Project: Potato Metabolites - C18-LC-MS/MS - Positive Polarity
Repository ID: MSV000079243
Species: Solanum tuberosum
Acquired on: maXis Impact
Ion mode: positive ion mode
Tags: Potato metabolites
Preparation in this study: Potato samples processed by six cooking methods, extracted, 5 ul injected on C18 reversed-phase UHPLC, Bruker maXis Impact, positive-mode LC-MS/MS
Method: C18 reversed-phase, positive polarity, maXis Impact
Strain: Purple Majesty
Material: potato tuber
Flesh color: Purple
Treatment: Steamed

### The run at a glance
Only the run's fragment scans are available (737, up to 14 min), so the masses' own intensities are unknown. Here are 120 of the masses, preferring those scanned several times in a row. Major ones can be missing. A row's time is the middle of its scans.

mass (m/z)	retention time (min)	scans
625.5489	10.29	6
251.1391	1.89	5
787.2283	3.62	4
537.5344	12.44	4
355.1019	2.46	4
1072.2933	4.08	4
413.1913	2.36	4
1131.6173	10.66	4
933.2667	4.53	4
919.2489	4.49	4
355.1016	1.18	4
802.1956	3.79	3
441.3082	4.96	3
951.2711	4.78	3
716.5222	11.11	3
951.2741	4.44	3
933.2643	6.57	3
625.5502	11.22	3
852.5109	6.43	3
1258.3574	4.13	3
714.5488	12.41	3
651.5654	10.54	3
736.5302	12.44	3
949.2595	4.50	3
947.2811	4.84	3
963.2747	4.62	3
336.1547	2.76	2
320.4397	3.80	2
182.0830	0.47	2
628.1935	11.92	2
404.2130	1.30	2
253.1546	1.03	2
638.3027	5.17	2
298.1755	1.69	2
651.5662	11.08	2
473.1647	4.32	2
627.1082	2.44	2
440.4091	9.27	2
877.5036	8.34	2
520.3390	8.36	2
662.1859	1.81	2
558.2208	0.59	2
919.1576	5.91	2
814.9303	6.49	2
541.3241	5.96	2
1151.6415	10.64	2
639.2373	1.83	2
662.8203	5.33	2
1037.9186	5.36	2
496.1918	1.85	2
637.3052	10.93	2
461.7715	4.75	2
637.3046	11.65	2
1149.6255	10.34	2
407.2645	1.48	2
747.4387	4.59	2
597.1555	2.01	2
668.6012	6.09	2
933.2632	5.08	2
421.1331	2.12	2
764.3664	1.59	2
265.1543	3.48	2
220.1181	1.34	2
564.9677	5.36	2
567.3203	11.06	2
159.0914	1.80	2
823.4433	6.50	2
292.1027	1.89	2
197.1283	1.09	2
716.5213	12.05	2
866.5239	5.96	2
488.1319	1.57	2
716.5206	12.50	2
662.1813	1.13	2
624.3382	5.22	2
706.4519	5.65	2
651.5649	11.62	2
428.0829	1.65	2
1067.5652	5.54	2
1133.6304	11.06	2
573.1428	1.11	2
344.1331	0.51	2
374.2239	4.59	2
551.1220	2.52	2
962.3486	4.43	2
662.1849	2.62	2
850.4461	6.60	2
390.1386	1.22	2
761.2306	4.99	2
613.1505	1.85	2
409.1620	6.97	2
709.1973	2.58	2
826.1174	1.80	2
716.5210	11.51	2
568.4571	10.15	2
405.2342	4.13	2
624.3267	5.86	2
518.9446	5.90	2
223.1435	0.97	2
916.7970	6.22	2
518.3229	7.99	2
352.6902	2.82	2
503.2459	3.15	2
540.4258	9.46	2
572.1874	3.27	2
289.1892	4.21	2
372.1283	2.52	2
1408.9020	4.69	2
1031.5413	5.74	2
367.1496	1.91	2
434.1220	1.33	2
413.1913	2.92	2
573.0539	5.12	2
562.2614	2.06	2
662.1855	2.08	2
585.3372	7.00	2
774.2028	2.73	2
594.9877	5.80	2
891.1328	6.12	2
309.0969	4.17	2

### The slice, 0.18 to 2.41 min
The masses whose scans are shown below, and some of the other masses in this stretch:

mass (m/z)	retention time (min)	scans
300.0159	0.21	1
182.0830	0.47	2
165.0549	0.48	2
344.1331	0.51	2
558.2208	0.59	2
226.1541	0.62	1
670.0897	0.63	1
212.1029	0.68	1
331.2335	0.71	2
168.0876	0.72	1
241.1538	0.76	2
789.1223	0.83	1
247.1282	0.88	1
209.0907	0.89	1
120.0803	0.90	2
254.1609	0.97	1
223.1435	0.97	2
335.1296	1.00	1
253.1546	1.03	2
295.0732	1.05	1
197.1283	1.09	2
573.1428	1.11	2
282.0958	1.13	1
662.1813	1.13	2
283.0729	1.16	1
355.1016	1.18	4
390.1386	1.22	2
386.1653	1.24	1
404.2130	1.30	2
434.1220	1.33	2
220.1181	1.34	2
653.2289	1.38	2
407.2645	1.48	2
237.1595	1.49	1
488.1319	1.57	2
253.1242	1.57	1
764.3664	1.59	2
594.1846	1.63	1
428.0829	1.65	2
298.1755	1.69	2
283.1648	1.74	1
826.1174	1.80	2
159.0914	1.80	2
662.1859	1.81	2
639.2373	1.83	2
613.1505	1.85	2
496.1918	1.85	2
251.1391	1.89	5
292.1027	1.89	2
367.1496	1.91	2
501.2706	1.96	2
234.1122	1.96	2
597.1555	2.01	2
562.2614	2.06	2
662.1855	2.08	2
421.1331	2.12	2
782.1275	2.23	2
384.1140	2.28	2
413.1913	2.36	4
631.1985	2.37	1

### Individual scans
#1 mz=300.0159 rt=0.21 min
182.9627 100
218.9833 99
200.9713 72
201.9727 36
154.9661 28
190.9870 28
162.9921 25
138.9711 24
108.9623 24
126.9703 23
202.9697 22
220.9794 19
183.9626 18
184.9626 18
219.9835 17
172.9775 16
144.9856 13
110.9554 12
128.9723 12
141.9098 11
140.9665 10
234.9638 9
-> Reads as inorganic or metal-containing ion.

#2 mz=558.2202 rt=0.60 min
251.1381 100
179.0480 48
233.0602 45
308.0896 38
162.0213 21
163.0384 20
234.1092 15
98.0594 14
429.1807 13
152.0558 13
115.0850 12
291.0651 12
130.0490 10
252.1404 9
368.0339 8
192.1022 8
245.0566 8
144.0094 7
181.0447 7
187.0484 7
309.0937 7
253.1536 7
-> C25H27F3N9O3+ fits the precursor's mass; [M+H]+ of C25H26F3N9O3. Structure not assigned.
Peak formulas, by exact mass:
- 98.0594 C5H8NO+
- 130.0490 C5H8NO3+
- 144.0094 C5H3FNO3+
- 152.0558 C5H6N5O+
- 163.0384 C9H7O3+

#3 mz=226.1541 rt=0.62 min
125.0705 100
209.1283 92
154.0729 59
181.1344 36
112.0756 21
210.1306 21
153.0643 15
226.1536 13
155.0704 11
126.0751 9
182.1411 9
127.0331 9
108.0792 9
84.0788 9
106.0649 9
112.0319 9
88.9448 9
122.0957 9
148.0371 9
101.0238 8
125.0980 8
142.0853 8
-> Ion formula probably C11H20N3O2+. The call may need more than this one scan.
Peak formulas, by exact mass:
- 106.0649 C7H8N+ (C4H12N2O2 lost)
- 112.0756 C6H10NO+ (C5H10N2O lost)
- 122.0957 C8H12N+ (C3H8N2O2 lost)
- 125.0705 C6H9N2O+ (C5H11NO lost)
- 142.0853 C7H12NO2+ (C4H8N2 lost)
- 154.0729 C7H10N2O2+•
- 209.1283 C11H17N2O2+ (NH3 lost)
- 226.1536 precursor

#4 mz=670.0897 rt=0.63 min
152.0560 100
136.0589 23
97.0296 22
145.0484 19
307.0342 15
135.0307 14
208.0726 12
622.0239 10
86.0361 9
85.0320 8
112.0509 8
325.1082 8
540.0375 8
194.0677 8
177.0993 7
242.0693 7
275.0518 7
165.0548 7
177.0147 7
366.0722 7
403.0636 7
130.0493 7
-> Likely formula C19H25N7O16P2 ([M+H]+, ion C19H26N7O16P2+).
Peak formulas, by exact mass:
- 112.0509 C4H6N3O+
- 130.0493 C5H8NO3+
- 165.0548 C9H9O3+
Candidates for C19H25N7O16P2 [M+H]+, with the chance of each:
- Nc1nc2c(ncn2C2OC(CO)C(OP(=O)(O)OCC3OC(n4ccc(=O)[nH]c4=O)C(O)C3OP(=O)(O)O)C2O)c(=O)[nH]1 21%
- Nc1nc2c(ncn2C2OC(COP(=O)(O)OP(=O)(O)OCC3OC(n4ccc(=O)[nH]c4=O)C(O)C3O)C(O)C2O)c(=O)[nH]1 12%
- Nc1nc2c(ncn2C2OC(COP(=O)(O)O)C(OP(=O)(O)OCC3OC(n4ccc(=O)[nH]c4=O)C(O)C3O)C2O)c(=O)[nH]1 12%
- Nc1nc2c(ncn2C2OC(COP(=O)(O)O)C(O)C2OP(=O)(O)OCC2OC(n3ccc(=O)[nH]c3=O)C(O)C2O)c(=O)[nH]1 11%
- Nc1nc2c(ncn2C2OC(COP(=O)(O)OC3C(CO)OC(n4ccc(=O)[nH]c4=O)C3O)C(OP(=O)(O)O)C2O)c(=O)[nH]1 6%
- not listed 38%

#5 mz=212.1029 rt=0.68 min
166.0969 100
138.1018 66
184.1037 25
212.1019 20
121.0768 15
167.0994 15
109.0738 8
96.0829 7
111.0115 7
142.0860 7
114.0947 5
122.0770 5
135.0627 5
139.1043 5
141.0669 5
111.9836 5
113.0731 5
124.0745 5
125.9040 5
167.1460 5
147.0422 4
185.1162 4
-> Likely formula C9H13N3O3 ([M+H]+, ion C9H14N3O3+). A better scan would help confirm this.
Peak formulas, by exact mass:
- 121.0768 C7H9N2+ (C2H5NO3 lost)
- 138.1018 C7H12N3+ (C2H2O3 lost)
- 142.0860 C7H12NO2+ (C2H2N2O lost)
- 166.0969 C8H12N3O+ (CH2O2 lost)
- 212.1019 precursor

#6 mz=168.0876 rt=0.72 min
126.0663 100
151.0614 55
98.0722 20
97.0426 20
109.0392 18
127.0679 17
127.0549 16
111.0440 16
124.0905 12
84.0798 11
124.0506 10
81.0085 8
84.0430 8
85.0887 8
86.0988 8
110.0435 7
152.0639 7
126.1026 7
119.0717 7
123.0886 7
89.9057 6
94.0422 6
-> Ion formula probably C6H10N5O+. The call may need more than this one scan.
Peak formulas, by exact mass:
- 81.0085 C3HN2O+ (C3H9N3 lost)
- 109.0392 C5H5N2O+ (CH5N3 lost)
- 124.0506 C5H6N3O+ (CH4N2 lost)
- 126.0663 C5H8N3O+ (CH2N2 lost)
- 151.0614 C6H7N4O+ (NH3 lost)

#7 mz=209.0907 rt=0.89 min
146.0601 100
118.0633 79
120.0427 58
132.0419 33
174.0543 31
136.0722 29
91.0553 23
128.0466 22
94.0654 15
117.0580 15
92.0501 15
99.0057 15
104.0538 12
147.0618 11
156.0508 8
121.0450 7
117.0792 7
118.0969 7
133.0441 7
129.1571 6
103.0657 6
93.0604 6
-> Precursor loses H2O + NH3 to 174.0543. Small ions: 118.0969 C4H12N3O+, 94.0654 C6H8N+.

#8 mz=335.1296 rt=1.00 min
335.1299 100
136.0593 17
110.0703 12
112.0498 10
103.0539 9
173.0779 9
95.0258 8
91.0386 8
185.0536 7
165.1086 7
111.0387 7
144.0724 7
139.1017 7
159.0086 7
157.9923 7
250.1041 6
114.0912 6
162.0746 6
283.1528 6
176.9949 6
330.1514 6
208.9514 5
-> Precursor loses C6H10O5 to 173.0779. Small ions: 112.0498 C4H6N3O+, 110.0703 C5H8N3+, 103.0539 C8H7+, 91.0386 C3H7O3+.

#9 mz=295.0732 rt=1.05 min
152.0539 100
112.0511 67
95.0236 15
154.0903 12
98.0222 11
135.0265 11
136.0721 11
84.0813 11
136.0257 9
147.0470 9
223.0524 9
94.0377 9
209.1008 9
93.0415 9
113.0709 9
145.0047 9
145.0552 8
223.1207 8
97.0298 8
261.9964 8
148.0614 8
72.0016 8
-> Small ions: 113.0709 C5H9N2O+, 95.0236 C4H3N2O+, 84.0813 C5H10N+.

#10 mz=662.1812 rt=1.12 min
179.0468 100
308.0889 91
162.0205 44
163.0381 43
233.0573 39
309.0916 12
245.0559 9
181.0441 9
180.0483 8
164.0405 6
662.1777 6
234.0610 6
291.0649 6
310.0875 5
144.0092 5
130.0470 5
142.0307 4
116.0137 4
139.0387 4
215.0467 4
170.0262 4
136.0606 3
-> Ion formula C26H36N3O15S+; adduct and structure open. Likely class: Carboxylic acids and derivatives.
Peak formulas, by exact mass:
- 163.0381 C9H7O3+
- 245.0559 C12H9N2O4+
- 662.1777 precursor

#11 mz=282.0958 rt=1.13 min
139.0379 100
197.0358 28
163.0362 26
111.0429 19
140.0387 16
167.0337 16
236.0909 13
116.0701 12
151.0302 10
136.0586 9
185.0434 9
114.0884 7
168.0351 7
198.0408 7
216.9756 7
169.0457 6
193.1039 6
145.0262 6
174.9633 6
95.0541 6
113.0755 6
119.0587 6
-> Precursor loses CH2O2 to 236.0909. Small ions: 116.0701 C5H10NO2+.

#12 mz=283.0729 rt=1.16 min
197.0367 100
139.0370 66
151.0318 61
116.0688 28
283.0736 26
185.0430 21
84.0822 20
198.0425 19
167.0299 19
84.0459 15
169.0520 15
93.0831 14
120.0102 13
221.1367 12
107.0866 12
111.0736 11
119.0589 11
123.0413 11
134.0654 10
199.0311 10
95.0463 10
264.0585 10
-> Precursor loses C5H8O4 to 151.0318.

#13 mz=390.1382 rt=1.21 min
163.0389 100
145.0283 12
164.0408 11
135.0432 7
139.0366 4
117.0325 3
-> Likely formula C16H20O10 ([M+NH4]+, ion C16H24NO10+).
Peak formulas, by exact mass:
- 135.0432 C8H7O2+
- 145.0283 C9H5O2+
- 163.0389 C9H7O3+

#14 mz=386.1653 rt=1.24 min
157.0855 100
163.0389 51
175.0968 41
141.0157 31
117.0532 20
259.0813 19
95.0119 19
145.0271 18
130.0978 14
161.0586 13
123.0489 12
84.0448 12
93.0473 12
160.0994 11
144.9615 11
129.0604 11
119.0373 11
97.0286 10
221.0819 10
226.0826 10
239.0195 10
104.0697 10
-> Ion formula probably C14H28NO11+.
Peak formulas, by exact mass:
- 95.0119 C5H3O2+
- 97.0286 C5H5O2+
- 157.0855 C8H13O3+
- 161.0586 C10H9O2+
- 163.0389 C9H7O3+
- 175.0968 C8H15O4+
- 259.0813 C11H15O7+

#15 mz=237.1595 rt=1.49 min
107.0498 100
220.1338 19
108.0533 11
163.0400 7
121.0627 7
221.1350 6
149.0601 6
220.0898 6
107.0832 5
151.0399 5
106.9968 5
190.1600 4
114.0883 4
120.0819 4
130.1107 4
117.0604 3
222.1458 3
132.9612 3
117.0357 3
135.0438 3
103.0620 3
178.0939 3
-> Ion formula C13H21N2O2+; adduct and structure open.
Peak formulas, by exact mass:
- 107.0498 C7H7O+ (C6H14N2O lost)
- 149.0601 C9H9O2+ (C4H12N2 lost)
- 220.1338 C13H18NO2+ (NH3 lost)

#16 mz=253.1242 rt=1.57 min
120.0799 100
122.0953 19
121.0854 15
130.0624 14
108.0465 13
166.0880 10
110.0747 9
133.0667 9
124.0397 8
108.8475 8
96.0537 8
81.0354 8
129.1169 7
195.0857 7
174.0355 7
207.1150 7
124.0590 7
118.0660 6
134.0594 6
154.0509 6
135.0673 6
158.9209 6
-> Not annotated.

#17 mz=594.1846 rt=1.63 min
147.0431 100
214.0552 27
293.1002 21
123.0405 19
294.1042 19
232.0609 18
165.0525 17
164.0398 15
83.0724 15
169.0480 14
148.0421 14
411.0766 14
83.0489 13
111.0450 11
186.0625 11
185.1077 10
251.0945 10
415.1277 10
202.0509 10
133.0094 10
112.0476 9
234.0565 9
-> Unassigned.

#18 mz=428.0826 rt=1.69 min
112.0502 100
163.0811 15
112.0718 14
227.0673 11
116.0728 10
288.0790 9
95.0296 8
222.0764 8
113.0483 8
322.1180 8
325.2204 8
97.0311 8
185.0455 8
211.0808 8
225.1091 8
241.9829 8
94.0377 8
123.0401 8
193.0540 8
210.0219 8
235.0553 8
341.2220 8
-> Small ions: 112.0502 C4H6N3O+.

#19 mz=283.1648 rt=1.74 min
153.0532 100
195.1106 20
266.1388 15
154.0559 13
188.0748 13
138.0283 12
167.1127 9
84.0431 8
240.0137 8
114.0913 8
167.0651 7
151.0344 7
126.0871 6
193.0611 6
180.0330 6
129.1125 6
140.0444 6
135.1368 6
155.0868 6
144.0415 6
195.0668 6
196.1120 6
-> Ion formula probably C14H23N2O4+.

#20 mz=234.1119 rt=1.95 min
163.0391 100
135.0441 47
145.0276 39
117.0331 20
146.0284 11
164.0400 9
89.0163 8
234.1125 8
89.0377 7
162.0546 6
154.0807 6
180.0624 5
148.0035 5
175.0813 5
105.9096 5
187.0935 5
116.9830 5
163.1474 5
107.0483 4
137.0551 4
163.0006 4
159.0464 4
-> Ion formula C13H16NO3+; adduct and structure open. Likely class: Cinnamic acids and derivatives.
Peak formulas, by exact mass:
- 89.0377 C7H5+ (C6H11NO3 lost)
- 107.0483 C7H7O+ (C6H9NO2 lost)
- 117.0331 C8H5O+ (C5H11NO2 lost)
- 135.0441 C8H7O2+ (C5H9NO lost)
- 145.0276 C9H5O2+ (C4H11NO lost)
- 162.0546 C9H8NO2+ (C4H8O lost)
- 163.0391 C9H7O3+ (C4H9N lost)
- 234.1125 precursor

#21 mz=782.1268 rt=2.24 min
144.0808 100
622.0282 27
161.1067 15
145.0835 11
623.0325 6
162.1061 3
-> Small ions: 161.1067 C10H13N2+, 144.0808 C10H10N+.

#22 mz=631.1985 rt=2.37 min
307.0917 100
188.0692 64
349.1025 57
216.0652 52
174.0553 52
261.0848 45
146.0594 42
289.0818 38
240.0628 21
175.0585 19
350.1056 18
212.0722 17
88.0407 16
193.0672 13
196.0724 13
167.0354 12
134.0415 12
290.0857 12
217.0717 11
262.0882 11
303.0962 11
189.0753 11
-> Likely formula C26H34N2O16 ([M+H]+, ion C26H35N2O16+).
Peak formulas, by exact mass:
- 146.0594 C9H8NO+
- 174.0553 C10H8NO2+
- 196.0724 C10H12O4+•
- 216.0652 C12H10NO3+
- 217.0717 C9H13O6+
- 240.0628 C11H12O6+•
- 261.0848 C10H15NO7+•
- 289.0818 C14H13N2O5+
- 303.0962 C15H15N2O5+
- 307.0917 C14H15N2O6+
- 349.1025 C16H17N2O7+
Candidates for C26H34N2O16 [M+H]+, with the chance of each:
- O=C(O)CC(NC(=O)CC1C(=O)N(C2OC(CO)C(OC3OC(CO)C(O)C(O)C3O)C(O)C2O)c2ccccc21)C(=O)O 10%
- O=C(O)CC(NC(=O)Cc1cn(C2OC(CO)C(O)C(O)C2OC2OC(CO)C(O)C(O)C2O)c2cccc(O)c12)C(=O)O (in silico) 3%
- not listed 87%

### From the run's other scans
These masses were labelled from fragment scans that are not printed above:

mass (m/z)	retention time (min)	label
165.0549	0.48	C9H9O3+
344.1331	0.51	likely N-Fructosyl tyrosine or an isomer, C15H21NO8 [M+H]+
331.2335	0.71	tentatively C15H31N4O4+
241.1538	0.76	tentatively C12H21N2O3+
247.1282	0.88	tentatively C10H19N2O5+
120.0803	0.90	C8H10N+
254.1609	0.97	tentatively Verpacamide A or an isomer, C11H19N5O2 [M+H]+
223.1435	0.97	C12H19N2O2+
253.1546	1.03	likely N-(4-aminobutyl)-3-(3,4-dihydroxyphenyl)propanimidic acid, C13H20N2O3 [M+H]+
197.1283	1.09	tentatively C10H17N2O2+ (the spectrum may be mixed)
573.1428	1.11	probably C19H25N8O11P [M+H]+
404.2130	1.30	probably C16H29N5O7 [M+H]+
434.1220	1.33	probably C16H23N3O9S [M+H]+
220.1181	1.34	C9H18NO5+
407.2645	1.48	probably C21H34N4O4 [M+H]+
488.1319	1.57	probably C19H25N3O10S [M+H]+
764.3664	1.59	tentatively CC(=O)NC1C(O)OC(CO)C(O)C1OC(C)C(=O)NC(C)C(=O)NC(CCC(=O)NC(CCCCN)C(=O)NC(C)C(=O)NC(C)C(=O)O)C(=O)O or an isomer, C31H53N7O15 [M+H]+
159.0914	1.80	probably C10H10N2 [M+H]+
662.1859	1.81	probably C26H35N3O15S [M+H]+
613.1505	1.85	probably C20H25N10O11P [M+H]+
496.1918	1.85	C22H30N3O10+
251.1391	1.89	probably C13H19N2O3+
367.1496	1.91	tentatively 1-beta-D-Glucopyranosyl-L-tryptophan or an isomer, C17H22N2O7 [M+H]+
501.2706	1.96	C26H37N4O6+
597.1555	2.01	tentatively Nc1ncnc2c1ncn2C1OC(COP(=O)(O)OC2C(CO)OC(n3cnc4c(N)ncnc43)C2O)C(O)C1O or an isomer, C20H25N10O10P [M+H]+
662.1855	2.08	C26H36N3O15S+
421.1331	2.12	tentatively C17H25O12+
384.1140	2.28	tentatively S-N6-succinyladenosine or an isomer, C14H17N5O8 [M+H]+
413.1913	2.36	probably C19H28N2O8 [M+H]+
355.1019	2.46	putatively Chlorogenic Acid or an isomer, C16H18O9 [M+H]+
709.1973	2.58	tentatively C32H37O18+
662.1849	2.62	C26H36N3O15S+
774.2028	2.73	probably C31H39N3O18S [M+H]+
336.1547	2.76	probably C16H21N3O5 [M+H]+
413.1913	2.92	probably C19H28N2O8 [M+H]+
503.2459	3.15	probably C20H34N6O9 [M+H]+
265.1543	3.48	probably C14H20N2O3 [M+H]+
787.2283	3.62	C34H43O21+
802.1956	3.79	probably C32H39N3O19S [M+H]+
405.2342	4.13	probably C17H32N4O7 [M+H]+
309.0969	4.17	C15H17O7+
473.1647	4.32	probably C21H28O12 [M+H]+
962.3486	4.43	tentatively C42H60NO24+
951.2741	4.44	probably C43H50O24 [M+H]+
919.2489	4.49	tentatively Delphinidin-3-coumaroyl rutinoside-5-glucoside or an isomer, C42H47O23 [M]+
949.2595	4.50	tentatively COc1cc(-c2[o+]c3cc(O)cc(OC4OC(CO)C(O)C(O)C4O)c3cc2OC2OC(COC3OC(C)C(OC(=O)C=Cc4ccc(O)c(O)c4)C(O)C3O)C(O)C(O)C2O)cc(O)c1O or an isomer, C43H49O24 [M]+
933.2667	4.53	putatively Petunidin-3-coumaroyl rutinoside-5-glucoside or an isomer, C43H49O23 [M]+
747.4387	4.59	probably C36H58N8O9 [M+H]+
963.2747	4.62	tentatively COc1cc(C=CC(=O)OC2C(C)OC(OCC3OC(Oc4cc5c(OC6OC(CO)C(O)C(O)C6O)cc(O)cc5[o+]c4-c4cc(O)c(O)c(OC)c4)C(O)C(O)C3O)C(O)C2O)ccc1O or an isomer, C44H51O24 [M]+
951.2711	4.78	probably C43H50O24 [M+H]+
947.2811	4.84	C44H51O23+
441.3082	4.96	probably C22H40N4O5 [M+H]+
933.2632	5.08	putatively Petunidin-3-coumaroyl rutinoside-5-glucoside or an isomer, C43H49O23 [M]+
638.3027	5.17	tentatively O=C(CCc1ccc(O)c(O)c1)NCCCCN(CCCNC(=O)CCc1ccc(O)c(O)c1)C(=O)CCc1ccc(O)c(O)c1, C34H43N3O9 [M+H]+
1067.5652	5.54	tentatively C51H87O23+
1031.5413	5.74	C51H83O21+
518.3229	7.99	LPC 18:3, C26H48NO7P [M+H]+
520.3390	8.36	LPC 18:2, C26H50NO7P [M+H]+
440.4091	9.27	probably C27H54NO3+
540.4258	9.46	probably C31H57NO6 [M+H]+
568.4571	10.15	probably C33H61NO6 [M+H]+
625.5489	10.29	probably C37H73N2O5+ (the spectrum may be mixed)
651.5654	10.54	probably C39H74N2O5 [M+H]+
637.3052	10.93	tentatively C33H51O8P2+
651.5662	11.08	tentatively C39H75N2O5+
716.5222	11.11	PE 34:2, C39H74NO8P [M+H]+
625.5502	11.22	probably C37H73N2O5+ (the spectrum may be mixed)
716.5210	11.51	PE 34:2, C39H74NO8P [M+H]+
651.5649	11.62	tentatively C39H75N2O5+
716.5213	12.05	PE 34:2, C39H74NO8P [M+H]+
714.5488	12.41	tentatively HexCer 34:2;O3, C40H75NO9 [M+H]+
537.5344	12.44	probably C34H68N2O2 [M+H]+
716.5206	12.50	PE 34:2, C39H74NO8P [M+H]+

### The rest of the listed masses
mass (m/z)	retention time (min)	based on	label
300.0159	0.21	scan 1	probably an inorganic or metal-containing ion
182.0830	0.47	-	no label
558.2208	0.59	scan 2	probably C25H26F3N9O3 [M+H]+
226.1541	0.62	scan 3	tentatively C11H20N3O2+
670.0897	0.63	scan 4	probably C19H25N7O16P2 [M+H]+
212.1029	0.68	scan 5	probably C9H13N3O3 [M+H]+
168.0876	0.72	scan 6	tentatively C6H10N5O+
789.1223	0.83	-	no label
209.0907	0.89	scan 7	no label
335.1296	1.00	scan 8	no label
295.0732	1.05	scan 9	no label
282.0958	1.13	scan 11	no label
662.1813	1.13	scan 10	C26H36N3O15S+
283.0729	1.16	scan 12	no label
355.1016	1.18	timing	probably [M+H-H2O]+ of the molecule that gives 390.1386 (C16H20O10)
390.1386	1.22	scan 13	probably C16H20O10 [M+NH4]+
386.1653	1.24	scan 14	tentatively C14H28NO11+
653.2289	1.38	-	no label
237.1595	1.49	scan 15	C13H21N2O2+
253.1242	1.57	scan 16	no label
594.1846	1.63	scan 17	no label
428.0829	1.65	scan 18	no label
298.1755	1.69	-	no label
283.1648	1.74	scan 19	tentatively C14H23N2O4+
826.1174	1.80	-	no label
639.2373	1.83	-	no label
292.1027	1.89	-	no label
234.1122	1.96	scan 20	C13H16NO3+
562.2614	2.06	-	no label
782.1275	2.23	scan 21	no label
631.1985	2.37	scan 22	probably C26H34N2O16 [M+H]+
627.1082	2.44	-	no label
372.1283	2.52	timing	probably [M+NH4]+ of the molecule that gives 355.1019 (putatively Chlorogenic Acid or an isomer)
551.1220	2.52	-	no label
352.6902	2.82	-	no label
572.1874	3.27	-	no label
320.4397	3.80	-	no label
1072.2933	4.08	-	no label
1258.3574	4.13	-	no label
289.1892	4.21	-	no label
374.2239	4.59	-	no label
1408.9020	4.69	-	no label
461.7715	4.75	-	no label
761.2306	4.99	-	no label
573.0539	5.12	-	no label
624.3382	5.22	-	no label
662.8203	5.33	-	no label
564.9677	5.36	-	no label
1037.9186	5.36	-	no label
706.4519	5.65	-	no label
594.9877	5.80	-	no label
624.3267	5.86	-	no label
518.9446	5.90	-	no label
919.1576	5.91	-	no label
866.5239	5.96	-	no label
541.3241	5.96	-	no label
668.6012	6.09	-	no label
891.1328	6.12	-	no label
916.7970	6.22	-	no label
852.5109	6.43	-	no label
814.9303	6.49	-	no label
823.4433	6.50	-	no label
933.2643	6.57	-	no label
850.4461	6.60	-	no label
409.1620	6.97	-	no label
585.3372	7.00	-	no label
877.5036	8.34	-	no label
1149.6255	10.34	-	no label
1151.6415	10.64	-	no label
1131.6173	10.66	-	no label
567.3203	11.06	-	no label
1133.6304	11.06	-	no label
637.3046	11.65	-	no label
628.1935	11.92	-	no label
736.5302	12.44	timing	probably [M+Na]+ of the molecule that gives 714.5488 (tentatively HexCer 34:2;O3)

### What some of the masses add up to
- At 1.22 min, 2 masses probably come from one molecule, C16H20O10: 390.1386 [M+NH4]+ and 355.1016 [M+H-H2O]+.
- At 2.46 min, 2 masses probably come from one molecule, putatively Chlorogenic Acid or an isomer (C16H18O9): 355.1019 [M+H]+ and 372.1283 [M+NH4]+.
- At 12.41 min, 2 masses probably come from one molecule, tentatively HexCer 34:2;O3 (C40H75NO9): 714.5488 [M+H]+ and 736.5302 [M+Na]+.